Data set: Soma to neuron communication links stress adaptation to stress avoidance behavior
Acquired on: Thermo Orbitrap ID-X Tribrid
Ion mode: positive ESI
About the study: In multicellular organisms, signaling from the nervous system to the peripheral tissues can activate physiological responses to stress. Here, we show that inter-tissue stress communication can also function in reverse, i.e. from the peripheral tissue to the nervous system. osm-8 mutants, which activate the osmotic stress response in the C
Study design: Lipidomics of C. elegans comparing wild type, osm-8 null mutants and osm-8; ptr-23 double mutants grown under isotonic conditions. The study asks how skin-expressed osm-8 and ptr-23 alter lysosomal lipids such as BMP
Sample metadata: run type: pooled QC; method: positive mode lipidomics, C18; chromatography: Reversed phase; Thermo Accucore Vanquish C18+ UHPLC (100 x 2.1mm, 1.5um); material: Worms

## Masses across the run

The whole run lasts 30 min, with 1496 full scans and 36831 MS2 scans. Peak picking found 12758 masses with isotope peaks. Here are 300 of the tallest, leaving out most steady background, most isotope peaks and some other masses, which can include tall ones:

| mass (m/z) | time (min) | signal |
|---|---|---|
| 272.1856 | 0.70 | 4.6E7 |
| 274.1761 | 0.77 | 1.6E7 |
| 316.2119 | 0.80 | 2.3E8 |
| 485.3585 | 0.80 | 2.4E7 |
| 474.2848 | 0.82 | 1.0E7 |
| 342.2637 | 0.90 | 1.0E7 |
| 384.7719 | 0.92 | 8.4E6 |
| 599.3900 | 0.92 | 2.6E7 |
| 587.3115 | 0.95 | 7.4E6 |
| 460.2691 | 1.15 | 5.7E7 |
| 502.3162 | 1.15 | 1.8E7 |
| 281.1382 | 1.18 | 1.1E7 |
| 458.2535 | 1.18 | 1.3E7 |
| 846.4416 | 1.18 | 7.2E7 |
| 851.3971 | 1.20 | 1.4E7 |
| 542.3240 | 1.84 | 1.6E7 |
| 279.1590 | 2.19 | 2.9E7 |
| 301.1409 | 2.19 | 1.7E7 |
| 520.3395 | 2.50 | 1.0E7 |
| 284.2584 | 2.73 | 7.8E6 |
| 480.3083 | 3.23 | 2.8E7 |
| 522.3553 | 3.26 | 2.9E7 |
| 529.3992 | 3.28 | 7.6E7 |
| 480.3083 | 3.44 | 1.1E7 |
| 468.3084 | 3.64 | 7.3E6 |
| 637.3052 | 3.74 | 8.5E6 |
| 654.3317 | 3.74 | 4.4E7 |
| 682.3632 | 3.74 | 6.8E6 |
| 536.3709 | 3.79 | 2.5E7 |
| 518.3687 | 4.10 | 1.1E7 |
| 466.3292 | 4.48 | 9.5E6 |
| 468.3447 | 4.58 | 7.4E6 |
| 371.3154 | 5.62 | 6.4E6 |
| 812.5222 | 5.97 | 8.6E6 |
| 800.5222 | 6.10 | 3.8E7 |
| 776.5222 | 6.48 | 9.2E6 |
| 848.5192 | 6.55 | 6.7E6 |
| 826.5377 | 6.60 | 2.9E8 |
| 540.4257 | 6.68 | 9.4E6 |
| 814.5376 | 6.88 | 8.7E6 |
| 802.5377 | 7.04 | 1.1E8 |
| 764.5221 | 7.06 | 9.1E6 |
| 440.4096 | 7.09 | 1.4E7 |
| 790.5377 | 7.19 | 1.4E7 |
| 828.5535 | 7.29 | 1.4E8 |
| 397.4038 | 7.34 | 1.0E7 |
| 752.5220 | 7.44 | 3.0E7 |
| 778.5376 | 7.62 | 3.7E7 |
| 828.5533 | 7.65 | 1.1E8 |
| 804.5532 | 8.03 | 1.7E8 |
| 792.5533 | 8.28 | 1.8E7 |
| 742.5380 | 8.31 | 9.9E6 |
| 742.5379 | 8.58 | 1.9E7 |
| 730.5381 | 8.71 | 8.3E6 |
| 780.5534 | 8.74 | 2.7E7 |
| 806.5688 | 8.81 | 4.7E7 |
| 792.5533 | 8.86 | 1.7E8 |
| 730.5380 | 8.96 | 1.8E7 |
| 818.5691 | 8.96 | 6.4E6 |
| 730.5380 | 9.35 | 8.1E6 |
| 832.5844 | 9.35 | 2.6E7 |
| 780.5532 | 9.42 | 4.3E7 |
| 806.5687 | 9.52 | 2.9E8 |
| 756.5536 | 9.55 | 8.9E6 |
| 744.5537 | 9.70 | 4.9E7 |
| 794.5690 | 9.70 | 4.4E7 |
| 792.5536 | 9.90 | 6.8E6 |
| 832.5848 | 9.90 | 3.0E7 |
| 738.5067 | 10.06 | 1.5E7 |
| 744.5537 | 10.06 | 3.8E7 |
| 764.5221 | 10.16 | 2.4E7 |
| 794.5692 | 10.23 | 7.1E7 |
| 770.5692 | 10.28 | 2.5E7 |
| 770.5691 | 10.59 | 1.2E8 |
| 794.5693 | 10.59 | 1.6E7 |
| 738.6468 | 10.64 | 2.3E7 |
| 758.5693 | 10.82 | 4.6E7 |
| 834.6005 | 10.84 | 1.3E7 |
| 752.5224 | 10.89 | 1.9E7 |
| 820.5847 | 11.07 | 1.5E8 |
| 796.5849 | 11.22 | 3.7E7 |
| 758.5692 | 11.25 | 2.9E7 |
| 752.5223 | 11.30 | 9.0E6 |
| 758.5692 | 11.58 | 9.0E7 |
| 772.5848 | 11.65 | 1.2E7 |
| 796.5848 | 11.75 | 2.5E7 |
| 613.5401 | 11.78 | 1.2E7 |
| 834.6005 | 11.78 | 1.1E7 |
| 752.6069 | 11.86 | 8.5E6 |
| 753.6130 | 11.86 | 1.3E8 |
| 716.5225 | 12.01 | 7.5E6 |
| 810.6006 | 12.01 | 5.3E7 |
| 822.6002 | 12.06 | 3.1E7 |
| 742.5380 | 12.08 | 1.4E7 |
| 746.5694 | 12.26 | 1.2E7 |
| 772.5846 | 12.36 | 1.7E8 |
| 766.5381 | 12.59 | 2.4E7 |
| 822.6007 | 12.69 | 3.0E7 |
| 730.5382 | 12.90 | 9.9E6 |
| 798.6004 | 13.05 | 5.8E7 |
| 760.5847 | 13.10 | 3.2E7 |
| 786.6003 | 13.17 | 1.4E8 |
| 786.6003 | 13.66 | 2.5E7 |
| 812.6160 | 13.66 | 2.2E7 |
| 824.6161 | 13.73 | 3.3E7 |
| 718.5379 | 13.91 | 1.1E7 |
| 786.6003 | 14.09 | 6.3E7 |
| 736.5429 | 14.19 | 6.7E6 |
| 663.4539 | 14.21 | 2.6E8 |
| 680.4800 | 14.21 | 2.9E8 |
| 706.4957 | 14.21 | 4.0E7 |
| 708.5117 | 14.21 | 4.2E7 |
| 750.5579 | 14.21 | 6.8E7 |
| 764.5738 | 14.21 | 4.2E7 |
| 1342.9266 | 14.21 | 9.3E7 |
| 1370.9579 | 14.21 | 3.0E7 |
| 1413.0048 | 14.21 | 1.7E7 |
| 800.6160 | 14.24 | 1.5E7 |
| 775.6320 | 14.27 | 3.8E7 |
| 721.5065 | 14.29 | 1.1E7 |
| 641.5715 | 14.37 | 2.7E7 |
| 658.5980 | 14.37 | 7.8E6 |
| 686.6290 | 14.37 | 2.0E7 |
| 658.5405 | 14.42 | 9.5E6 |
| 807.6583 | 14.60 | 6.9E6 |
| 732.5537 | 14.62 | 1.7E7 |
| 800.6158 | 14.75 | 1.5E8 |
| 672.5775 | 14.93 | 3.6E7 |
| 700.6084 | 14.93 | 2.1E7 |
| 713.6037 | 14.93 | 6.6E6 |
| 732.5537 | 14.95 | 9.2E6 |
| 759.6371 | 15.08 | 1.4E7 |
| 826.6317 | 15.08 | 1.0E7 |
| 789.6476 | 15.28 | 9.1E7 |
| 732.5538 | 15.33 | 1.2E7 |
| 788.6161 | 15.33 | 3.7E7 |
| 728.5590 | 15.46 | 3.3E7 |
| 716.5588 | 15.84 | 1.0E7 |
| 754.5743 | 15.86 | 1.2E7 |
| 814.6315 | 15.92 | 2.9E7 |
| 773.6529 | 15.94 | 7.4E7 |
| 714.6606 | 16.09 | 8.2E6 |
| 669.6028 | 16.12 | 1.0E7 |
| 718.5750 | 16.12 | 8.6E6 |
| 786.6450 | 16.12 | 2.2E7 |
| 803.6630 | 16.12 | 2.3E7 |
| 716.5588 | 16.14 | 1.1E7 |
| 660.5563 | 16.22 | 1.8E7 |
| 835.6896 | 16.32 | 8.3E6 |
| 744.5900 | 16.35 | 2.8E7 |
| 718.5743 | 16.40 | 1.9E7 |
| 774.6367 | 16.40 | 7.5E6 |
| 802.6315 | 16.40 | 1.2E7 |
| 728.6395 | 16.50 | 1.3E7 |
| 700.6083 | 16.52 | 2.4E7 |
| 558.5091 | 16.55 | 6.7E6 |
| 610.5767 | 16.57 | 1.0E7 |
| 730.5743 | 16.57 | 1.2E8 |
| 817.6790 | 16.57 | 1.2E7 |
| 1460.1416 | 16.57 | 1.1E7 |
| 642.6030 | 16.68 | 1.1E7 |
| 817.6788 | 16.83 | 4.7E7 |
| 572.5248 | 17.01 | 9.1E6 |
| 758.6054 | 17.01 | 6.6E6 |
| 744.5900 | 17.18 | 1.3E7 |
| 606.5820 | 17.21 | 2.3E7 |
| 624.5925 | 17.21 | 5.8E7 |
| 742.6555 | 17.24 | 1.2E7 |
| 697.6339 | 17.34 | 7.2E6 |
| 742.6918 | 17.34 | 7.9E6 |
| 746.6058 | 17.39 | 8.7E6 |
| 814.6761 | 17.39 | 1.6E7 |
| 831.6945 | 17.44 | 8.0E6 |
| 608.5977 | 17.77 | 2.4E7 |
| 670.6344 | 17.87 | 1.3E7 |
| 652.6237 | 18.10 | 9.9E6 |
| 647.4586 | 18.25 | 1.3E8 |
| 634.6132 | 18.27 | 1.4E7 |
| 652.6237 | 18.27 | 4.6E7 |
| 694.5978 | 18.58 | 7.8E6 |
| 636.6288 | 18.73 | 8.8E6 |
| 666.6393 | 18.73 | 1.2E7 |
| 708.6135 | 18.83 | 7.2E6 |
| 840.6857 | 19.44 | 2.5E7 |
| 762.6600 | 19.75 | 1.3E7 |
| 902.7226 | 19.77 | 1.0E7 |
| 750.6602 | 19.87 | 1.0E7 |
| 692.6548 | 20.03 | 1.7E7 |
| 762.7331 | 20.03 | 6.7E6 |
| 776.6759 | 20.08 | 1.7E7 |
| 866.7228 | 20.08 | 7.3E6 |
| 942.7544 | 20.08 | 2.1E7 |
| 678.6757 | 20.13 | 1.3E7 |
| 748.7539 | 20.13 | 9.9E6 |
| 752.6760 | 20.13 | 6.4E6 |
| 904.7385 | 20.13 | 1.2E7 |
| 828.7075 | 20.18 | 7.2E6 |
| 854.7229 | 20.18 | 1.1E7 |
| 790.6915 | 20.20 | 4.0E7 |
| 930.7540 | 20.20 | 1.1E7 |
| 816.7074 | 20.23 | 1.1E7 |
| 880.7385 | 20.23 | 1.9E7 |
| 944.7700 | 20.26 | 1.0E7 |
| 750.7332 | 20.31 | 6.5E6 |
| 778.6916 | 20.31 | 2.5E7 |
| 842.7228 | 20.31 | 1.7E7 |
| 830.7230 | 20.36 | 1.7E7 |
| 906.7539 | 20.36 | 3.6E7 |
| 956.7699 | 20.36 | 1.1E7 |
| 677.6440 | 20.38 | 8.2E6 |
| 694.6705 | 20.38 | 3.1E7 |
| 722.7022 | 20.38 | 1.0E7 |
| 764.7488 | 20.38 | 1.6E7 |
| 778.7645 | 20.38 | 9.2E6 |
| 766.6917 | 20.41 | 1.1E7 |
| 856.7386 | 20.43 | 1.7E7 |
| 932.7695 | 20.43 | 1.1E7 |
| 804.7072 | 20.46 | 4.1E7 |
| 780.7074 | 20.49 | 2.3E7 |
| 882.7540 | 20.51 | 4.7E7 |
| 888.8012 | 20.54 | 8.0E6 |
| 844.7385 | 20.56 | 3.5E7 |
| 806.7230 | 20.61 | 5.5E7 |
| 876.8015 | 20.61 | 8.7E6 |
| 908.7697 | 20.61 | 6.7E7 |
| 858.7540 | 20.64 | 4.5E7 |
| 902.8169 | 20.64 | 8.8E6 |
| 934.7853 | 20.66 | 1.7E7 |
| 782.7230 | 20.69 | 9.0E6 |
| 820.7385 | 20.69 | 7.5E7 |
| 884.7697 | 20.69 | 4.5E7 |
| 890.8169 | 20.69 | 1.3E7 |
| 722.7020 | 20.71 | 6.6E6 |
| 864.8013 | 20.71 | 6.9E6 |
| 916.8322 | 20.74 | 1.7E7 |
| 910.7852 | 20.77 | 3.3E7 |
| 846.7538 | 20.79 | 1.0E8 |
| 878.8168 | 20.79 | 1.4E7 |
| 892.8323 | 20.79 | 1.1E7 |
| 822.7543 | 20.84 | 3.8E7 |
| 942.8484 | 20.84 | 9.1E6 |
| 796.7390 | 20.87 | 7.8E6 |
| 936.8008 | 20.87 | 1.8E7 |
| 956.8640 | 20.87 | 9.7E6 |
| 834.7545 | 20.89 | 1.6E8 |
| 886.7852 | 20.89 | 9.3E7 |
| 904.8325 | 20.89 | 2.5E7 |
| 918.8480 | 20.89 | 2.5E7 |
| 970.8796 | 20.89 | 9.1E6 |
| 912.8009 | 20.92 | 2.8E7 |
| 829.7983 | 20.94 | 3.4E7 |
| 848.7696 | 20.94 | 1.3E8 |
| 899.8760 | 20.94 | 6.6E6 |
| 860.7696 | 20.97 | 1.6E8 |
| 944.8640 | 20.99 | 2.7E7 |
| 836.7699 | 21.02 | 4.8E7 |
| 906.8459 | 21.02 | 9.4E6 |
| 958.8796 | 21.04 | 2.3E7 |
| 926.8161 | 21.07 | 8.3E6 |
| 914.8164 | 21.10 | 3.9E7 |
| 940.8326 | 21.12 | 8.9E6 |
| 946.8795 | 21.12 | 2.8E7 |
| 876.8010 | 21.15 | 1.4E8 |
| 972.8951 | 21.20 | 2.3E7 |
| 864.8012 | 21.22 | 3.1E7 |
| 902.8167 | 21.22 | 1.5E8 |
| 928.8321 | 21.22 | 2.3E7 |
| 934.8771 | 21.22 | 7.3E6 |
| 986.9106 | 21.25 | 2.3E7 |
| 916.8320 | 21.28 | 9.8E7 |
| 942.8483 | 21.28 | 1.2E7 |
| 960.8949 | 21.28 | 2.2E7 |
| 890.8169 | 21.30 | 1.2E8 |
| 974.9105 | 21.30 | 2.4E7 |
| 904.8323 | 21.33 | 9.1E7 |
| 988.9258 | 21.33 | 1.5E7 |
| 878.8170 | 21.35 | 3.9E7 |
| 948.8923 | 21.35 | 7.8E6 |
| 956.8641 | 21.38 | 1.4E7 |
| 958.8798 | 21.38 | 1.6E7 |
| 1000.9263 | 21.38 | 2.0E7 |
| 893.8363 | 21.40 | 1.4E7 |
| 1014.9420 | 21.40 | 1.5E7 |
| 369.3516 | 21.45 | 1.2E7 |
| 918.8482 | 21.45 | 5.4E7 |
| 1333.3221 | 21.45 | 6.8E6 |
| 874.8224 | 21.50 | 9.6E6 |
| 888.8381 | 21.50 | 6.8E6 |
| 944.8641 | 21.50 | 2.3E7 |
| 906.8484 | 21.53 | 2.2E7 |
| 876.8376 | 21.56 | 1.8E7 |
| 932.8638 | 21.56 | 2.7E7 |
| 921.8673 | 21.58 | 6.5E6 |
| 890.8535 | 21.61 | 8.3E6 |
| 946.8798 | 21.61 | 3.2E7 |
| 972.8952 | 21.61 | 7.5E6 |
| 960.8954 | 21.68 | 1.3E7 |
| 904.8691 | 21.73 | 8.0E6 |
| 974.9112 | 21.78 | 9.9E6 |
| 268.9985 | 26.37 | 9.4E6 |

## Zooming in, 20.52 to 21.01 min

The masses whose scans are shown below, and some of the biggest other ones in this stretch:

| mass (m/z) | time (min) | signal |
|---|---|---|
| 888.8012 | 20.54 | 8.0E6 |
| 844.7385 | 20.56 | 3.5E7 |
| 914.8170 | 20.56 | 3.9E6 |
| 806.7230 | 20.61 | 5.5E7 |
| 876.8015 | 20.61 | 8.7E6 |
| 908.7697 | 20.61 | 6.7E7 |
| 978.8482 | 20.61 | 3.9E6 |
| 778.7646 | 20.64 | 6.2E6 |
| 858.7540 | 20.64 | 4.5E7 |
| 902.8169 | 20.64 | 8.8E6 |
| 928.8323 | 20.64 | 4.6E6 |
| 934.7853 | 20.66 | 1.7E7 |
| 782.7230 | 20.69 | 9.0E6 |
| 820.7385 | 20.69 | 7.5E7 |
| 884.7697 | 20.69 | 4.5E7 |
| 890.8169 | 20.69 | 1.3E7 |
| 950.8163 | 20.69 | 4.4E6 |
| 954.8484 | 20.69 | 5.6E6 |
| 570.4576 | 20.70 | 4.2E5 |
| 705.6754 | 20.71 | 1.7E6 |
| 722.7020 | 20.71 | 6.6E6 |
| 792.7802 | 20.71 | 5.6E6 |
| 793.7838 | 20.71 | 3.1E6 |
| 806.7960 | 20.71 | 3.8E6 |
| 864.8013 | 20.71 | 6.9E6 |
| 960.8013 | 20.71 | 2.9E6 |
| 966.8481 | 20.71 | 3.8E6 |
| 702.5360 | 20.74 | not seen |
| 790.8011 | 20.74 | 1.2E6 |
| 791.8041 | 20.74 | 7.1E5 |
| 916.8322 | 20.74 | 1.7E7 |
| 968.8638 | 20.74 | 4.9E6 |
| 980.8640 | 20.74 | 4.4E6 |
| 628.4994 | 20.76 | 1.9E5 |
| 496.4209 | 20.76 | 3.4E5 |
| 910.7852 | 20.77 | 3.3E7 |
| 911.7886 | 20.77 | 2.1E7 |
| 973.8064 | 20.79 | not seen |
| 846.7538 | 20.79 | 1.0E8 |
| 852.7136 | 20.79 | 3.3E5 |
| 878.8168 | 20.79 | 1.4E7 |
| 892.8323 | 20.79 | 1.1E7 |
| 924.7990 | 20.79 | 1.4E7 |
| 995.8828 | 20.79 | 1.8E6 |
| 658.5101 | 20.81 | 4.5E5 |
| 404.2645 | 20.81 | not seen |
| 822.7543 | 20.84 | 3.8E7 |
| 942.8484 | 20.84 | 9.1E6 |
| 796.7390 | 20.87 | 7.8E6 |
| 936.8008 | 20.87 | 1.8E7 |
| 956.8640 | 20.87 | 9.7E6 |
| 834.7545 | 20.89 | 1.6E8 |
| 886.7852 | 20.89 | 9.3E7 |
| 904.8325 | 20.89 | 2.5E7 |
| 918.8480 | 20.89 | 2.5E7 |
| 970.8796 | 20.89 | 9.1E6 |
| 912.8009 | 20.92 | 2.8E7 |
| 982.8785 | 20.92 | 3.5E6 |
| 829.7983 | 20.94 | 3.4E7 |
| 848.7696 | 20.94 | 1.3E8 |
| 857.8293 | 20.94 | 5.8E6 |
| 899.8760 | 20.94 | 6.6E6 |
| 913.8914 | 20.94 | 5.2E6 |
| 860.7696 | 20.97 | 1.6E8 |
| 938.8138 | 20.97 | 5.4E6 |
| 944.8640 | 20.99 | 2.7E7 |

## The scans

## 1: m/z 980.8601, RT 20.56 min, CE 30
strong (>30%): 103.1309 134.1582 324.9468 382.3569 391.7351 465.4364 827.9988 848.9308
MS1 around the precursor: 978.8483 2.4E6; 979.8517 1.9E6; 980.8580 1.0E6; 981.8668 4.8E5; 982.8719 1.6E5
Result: Best ion formula, uncertain: C63H114NO6+. This scan alone may not settle the call. Some main peaks are unassigned, so the spectrum may be mixed.

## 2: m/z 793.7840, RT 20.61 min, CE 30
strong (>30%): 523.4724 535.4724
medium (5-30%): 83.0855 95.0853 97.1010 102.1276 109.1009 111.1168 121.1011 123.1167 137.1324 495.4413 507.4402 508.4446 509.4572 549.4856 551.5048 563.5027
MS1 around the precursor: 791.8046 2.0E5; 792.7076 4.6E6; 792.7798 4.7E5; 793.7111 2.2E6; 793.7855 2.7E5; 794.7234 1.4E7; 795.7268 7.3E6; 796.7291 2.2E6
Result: Best ion formula, uncertain: C51H102NO4+. What was isolated is the M+1 isotope of that ion. The spectrum may be mixed.

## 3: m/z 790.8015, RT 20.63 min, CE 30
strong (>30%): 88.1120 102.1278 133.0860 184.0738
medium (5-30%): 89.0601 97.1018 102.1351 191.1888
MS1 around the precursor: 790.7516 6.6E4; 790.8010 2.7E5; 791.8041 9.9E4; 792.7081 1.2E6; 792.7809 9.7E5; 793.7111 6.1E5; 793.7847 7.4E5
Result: Fragments with one fitting formula: 133.0860 C6H13O3+, 102.1278 C6H16N+, 88.1120 C5H14N+. Commonly read as 133.0860 (polyethylene glycol unit), though other structures fit.

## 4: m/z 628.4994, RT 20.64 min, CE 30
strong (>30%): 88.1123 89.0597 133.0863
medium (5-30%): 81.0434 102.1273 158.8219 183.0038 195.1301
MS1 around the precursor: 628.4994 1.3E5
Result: Best ion formula, uncertain: C32H70NO10+.
Peak formulas, by exact mass:
- 133.0863 C6H13O3+
- 89.0597 C4H9O2+

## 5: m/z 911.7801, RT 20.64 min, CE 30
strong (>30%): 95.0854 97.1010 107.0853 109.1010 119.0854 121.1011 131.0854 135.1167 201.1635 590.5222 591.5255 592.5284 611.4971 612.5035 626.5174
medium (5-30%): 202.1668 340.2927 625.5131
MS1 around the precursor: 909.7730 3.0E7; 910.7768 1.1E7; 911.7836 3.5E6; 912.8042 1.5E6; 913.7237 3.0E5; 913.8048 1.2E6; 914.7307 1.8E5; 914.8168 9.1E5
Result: Composition C57H103N2O6+; not identified further. This ion alone may not settle the call.
Peak formulas, by exact mass:
- 625.5131 C36H69N2O6+
- 611.4971 C35H67N2O6+
- 592.5284 C37H70NO4+
- 591.5255 C40H67N2O+
- 201.1635 C15H21+
- 135.1167 C10H15+
- 131.0854 C10H11+
- 121.1011 C9H13+
- 119.0854 C9H11+
- 109.1010 C8H13+
- 107.0853 C8H11+
- 97.1010 C7H13+
- 95.0854 C7H11+

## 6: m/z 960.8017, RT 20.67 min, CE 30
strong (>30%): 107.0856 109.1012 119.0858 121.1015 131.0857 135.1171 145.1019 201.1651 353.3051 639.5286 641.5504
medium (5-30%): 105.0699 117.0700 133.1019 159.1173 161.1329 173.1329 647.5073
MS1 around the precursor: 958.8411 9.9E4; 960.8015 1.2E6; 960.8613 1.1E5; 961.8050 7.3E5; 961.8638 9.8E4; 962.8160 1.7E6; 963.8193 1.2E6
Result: Likely formula C62H102O6 ([M+NH4]+, ion C62H106NO6+). Class: Glycerolipids.
Peak formulas, by exact mass:
- 641.5504 C42H73O4+
- 353.3051 C22H41O3+
- 173.1329 C13H17+
- 161.1329 C12H17+
- 159.1173 C12H15+
- 145.1019 C11H13+
- 135.1171 C10H15+
- 133.1019 C10H13+
- 131.0857 C10H11+
- 121.1015 C9H13+
- 119.0858 C9H11+
- 117.0700 C9H9+
- 109.1012 C8H13+
- 107.0856 C8H11+
- 105.0699 C8H9+

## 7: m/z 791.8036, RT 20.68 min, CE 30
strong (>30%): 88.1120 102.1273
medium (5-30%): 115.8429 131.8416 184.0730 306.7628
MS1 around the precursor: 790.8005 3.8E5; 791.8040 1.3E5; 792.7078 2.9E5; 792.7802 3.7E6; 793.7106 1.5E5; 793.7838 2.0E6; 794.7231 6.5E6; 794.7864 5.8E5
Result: Fragments with one fitting formula: 102.1273 C6H16N+, 88.1120 C5H14N+.

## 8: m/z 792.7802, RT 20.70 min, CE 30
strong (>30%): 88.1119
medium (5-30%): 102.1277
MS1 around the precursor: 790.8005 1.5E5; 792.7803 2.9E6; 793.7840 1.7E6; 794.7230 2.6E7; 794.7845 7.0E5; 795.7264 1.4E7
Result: Best ion formula, uncertain: C51H102NO4+. This scan alone may not settle the call.

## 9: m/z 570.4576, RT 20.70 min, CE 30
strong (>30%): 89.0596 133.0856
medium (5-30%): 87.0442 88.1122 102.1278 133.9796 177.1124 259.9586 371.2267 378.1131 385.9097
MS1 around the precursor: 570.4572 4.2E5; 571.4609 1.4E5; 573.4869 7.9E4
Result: Likely formula C29H60O9 ([M+NH4]+, ion C29H64NO9+). Class: Organooxygen compounds.
Peak formulas, by exact mass:
- 371.2267 C16H35O9+
- 177.1124 C8H17O4+
- 133.0856 C6H13O3+
- 89.0596 C4H9O2+
- 87.0442 C4H7O2+
Possible structures for C29H60O9 [M+NH4]+ (probability):
- CCCCCCCCCCCC(C)OCCOCCOCCOCCOCCOCCOCCOCCO 0.26
- CCCCCCCCCCCCCOCCOCCOCCOCCOCCOCCOCCOCCO 0.14
- CCCCCCCCCCC(CC)OCCOCCOCCOCCOCCOCCOCCOCCO (in silico) 0.04
- CCCCCCC(CCCCCC)OCCOCCOCCOCCOCCOCCOCCOCCO (in silico) 0.03
- other 0.53

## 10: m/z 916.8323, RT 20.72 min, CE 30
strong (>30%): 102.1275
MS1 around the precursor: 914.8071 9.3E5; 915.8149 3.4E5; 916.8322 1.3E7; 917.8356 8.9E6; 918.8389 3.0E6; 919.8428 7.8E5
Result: Composition C58H110NO6+; not identified further. Class: Glycerolipids.

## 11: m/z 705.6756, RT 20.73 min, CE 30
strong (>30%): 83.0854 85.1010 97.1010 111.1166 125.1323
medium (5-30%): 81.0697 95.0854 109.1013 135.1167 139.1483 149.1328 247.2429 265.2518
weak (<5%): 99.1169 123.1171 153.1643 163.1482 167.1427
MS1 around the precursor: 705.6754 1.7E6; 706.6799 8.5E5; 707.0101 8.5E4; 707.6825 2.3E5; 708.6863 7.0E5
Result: Best ion formula, uncertain: C46H89O4+.
Peak formulas, by exact mass:
- 265.2518 C18H33O+
- 153.1643 C11H21+
- 149.1328 C11H17+
- 139.1483 C10H19+
- 135.1167 C10H15+
- 125.1323 C9H17+
- 123.1171 C9H15+
- 111.1166 C8H15+
- 109.1013 C8H13+
- 97.1010 C7H13+
- 95.0854 C7H11+
- 85.1010 C6H13+
- 83.0854 C6H11+
- 81.0697 C6H9+

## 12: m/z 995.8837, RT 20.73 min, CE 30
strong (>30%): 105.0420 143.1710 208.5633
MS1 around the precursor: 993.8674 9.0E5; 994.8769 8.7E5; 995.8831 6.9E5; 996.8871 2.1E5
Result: Best ion formula, uncertain: C64H116NO6+. What was isolated is the M+1 isotope of that ion.

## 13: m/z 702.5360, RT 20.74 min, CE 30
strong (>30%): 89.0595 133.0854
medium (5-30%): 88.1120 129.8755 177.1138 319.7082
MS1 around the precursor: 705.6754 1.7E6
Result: Composition C35H76NO12+; not identified further. Class: Organooxygen compounds.
Peak formulas, by exact mass:
- 177.1138 C11H15NO+•
- 133.0854 C6H13O3+
- 89.0595 C4H9O2+

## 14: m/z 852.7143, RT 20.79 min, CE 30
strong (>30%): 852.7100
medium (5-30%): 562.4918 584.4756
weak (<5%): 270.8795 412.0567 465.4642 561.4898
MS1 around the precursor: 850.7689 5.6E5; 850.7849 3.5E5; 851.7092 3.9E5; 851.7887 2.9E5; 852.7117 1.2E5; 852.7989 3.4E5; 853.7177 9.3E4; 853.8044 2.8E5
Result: Best ion formula, uncertain: C53H96NaO6+. The spectrum may be mixed.

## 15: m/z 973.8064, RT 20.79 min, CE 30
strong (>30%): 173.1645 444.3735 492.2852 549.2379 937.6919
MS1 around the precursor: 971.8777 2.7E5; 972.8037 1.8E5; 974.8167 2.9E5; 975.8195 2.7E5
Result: Best ion formula, uncertain: C63H106NO6+. What was isolated is the M+1 isotope of that ion.

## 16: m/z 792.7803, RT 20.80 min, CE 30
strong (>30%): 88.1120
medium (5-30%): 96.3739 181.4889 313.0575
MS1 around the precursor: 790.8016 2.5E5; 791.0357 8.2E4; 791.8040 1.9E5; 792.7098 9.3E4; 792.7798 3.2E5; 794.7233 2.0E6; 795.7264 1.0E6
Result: Best ion formula, uncertain: C51H102NO4+. This scan alone may not settle the call.

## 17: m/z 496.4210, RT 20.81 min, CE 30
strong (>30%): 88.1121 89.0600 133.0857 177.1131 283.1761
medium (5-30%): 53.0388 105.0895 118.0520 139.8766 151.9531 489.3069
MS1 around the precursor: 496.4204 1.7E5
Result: Best ion formula, uncertain: C26H58NO7+.
Peak formulas, by exact mass:
- 53.0388 C4H5+

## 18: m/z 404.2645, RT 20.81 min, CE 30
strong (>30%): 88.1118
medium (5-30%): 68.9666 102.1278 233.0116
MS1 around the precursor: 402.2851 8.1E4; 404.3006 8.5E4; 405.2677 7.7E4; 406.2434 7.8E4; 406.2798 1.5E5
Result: Best ion formula, uncertain: C20H38NO7+. This scan alone may not settle the call.
Peak formulas, by exact mass:
- 102.1278 C6H16N+
- 88.1118 C5H14N+

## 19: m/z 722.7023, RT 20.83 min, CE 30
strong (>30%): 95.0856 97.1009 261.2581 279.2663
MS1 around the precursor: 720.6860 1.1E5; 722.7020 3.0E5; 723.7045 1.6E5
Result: Best ion formula, uncertain: C46H92NO4+. This scan alone may not settle the call.
Peak formulas, by exact mass:
- 261.2581 C19H33+
- 97.1009 C7H13+
- 95.0856 C7H11+

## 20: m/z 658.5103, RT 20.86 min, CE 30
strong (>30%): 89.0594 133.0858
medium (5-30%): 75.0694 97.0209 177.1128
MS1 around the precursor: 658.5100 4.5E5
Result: Likely formula C33H68O11 ([M+NH4]+, ion C33H72NO11+). Class: Organooxygen compounds.
Peak formulas, by exact mass:
- 177.1128 C8H17O4+
- 133.0858 C6H13O3+
- 89.0594 C4H9O2+
Possible structures for C33H68O11 [M+NH4]+ (probability):
- C13-Alcohol-10-ethoxylate, CCCCCCCCCCCCCOCCOCCOCCOCCOCCOCCOCCOCCOCCOCCO 0.18
- other 0.82

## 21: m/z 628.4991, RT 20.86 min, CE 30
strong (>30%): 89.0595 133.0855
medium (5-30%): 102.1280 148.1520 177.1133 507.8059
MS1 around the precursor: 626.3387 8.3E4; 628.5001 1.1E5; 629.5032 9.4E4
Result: Fragments with one fitting formula: 133.0855 C6H13O3+, 102.1280 C6H16N+, 89.0595 C4H9O2+. Commonly read as 133.0855 (polyethylene glycol unit), 89.0595 (polyethylene glycol unit), though other structures fit.

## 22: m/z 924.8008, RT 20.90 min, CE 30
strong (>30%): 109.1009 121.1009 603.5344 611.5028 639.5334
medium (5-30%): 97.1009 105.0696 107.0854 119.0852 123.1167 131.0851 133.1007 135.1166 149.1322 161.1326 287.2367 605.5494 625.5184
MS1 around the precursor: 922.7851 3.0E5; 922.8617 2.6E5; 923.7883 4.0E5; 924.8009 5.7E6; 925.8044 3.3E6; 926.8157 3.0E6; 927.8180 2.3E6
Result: Level 3: TG 56:6 | C59H102O6 | [M+NH4]+.
Peak formulas, by exact mass:
- 639.5334 C42H71O4+
- 625.5184 C41H69O4+
- 611.5028 C40H67O4+
- 605.5494 C39H73O4+
- 603.5344 C39H71O4+
- 287.2367 C20H31O+
- 161.1326 C12H17+
- 149.1322 C11H17+
- 135.1166 C10H15+
- 133.1007 C10H13+
- 131.0851 C10H11+
- 123.1167 C9H15+
- 121.1009 C9H13+
- 119.0852 C9H11+
- 109.1009 C8H13+
- 107.0854 C8H11+
- 105.0696 C8H9+
- 97.1009 C7H13+

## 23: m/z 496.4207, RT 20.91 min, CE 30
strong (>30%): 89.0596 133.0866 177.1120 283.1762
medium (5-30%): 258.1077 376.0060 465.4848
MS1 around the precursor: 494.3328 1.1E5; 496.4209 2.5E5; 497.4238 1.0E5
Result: Likely formula C26H54O7 ([M+NH4]+, ion C26H58NO7+). This scan alone may not settle the call.
Possible structures for C26H54O7 [M+NH4]+ (probability):
- 3,6,9,12,15,18-Hexaoxadotriacontan-1-ol, CCCCCCCCCCCCCCOCCOCCOCCOCCOCCOCCO 0.34
- other 0.66

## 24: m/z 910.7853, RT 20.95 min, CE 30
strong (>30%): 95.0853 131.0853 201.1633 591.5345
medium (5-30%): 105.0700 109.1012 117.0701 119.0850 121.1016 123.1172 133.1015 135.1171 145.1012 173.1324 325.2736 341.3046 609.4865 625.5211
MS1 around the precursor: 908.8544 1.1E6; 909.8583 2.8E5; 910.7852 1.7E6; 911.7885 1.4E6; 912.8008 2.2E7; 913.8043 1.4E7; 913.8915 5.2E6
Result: Likely formula C58H100O6 ([M+NH4]+, ion C58H104NO6+). Class: Glycerolipids.
Peak formulas, by exact mass:
- 609.4865 C40H65O4+
- 591.5345 C38H71O4+
- 341.3046 C21H41O3+
- 325.2736 C20H37O3+
- 201.1633 C15H21+
- 173.1324 C13H17+
- 145.1012 C11H13+
- 135.1171 C10H15+
- 133.1015 C10H13+
- 131.0853 C10H11+
- 123.1172 C9H15+
- 121.1016 C9H13+
- 119.0850 C9H11+
- 117.0701 C9H9+
- 109.1012 C8H13+
- 105.0700 C8H9+
- 95.0853 C7H11+

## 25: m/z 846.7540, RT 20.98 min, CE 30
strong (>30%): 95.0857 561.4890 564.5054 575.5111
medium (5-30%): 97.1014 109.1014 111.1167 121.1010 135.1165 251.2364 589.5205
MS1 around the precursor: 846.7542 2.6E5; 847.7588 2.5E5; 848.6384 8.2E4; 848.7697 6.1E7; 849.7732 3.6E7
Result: Composition C53H100NO6+; not identified further. Class: Glycerolipids.
Peak formulas, by exact mass:
- 251.2364 C17H31O+
- 135.1165 C10H15+
- 121.1010 C9H13+
- 111.1167 C8H15+
- 109.1014 C8H13+
- 97.1014 C7H13+
- 95.0857 C7H11+

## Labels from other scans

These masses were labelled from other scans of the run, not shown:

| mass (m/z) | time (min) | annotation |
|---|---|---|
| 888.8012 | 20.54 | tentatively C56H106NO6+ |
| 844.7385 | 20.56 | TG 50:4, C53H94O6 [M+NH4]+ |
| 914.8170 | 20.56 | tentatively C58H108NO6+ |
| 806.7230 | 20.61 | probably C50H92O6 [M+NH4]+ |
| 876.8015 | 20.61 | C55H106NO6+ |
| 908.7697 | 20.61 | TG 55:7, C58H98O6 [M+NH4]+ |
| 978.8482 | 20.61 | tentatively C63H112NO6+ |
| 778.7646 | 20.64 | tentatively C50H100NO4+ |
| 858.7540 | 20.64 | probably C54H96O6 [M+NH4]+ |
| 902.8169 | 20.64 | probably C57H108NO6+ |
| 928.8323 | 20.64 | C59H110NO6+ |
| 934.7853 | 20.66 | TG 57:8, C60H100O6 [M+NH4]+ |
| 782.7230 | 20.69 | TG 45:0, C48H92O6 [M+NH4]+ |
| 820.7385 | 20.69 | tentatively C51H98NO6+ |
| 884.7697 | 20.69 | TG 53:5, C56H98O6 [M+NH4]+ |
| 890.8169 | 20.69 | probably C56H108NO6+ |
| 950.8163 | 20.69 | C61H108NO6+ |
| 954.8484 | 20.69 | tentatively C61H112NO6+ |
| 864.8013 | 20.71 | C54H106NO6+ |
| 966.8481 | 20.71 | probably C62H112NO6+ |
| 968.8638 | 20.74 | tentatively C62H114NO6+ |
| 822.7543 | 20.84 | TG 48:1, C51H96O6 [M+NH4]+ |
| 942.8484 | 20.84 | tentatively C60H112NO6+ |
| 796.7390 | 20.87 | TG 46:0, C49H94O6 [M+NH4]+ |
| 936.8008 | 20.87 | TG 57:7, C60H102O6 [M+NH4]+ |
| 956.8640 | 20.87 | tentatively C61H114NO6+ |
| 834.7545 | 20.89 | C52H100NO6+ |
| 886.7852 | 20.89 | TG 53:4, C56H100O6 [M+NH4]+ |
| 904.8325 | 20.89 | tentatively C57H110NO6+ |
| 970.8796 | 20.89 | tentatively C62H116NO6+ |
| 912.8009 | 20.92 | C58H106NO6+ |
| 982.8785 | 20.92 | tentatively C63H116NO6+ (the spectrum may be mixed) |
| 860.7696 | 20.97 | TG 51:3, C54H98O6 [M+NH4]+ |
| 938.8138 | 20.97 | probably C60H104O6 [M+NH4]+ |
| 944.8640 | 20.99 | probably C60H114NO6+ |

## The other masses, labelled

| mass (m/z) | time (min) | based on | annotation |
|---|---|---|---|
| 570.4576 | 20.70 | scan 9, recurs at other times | probably C29H60O9 [M+NH4]+ (perhaps background, or a peak's tail) |
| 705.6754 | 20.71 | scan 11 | tentatively C46H89O4+ |
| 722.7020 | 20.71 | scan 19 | tentatively C46H92NO4+ |
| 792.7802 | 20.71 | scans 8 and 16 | tentatively C51H102NO4+ |
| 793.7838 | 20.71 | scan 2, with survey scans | probably an isotope peak of 792.7802 |
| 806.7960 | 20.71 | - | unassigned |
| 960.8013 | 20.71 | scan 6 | probably C62H102O6 [M+NH4]+ |
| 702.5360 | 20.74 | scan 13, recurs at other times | C35H76NO12+ (not in the survey scan, so doubtful) (perhaps background, or a peak's tail) |
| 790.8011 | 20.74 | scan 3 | unassigned |
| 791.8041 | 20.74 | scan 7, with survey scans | probably an isotope peak of 790.8011 |
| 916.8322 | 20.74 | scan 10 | C58H110NO6+ |
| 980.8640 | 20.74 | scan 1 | tentatively C63H114NO6+ (the spectrum may be mixed) |
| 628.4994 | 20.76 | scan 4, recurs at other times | tentatively C32H70NO10+ (perhaps background, or a peak's tail) |
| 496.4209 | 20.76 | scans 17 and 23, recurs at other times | probably C26H54O7 [M+NH4]+ (perhaps background, or a peak's tail) |
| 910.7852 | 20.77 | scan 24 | probably C58H100O6 [M+NH4]+ |
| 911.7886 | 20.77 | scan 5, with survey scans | probably an isotope peak of 910.7852, and not the ion that its scan alone suggests |
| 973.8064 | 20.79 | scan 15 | perhaps an isotope peak of C63H106NO6+ (not in the survey scan, so doubtful) |
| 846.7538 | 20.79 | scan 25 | C53H100NO6+ |
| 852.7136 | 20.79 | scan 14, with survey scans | probably an isotope peak of 851.7094 |
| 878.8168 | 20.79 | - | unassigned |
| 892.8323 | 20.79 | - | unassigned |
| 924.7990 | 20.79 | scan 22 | TG 56:6, C59H102O6 [M+NH4]+ |
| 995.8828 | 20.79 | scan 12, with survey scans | probably an isotope peak of 994.8795 |
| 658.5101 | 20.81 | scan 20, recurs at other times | probably C33H68O11 [M+NH4]+ (perhaps background, or a peak's tail) |
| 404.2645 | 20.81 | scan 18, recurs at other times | tentatively C20H38NO7+ (not in the survey scan, so doubtful) (perhaps background, or a peak's tail) |
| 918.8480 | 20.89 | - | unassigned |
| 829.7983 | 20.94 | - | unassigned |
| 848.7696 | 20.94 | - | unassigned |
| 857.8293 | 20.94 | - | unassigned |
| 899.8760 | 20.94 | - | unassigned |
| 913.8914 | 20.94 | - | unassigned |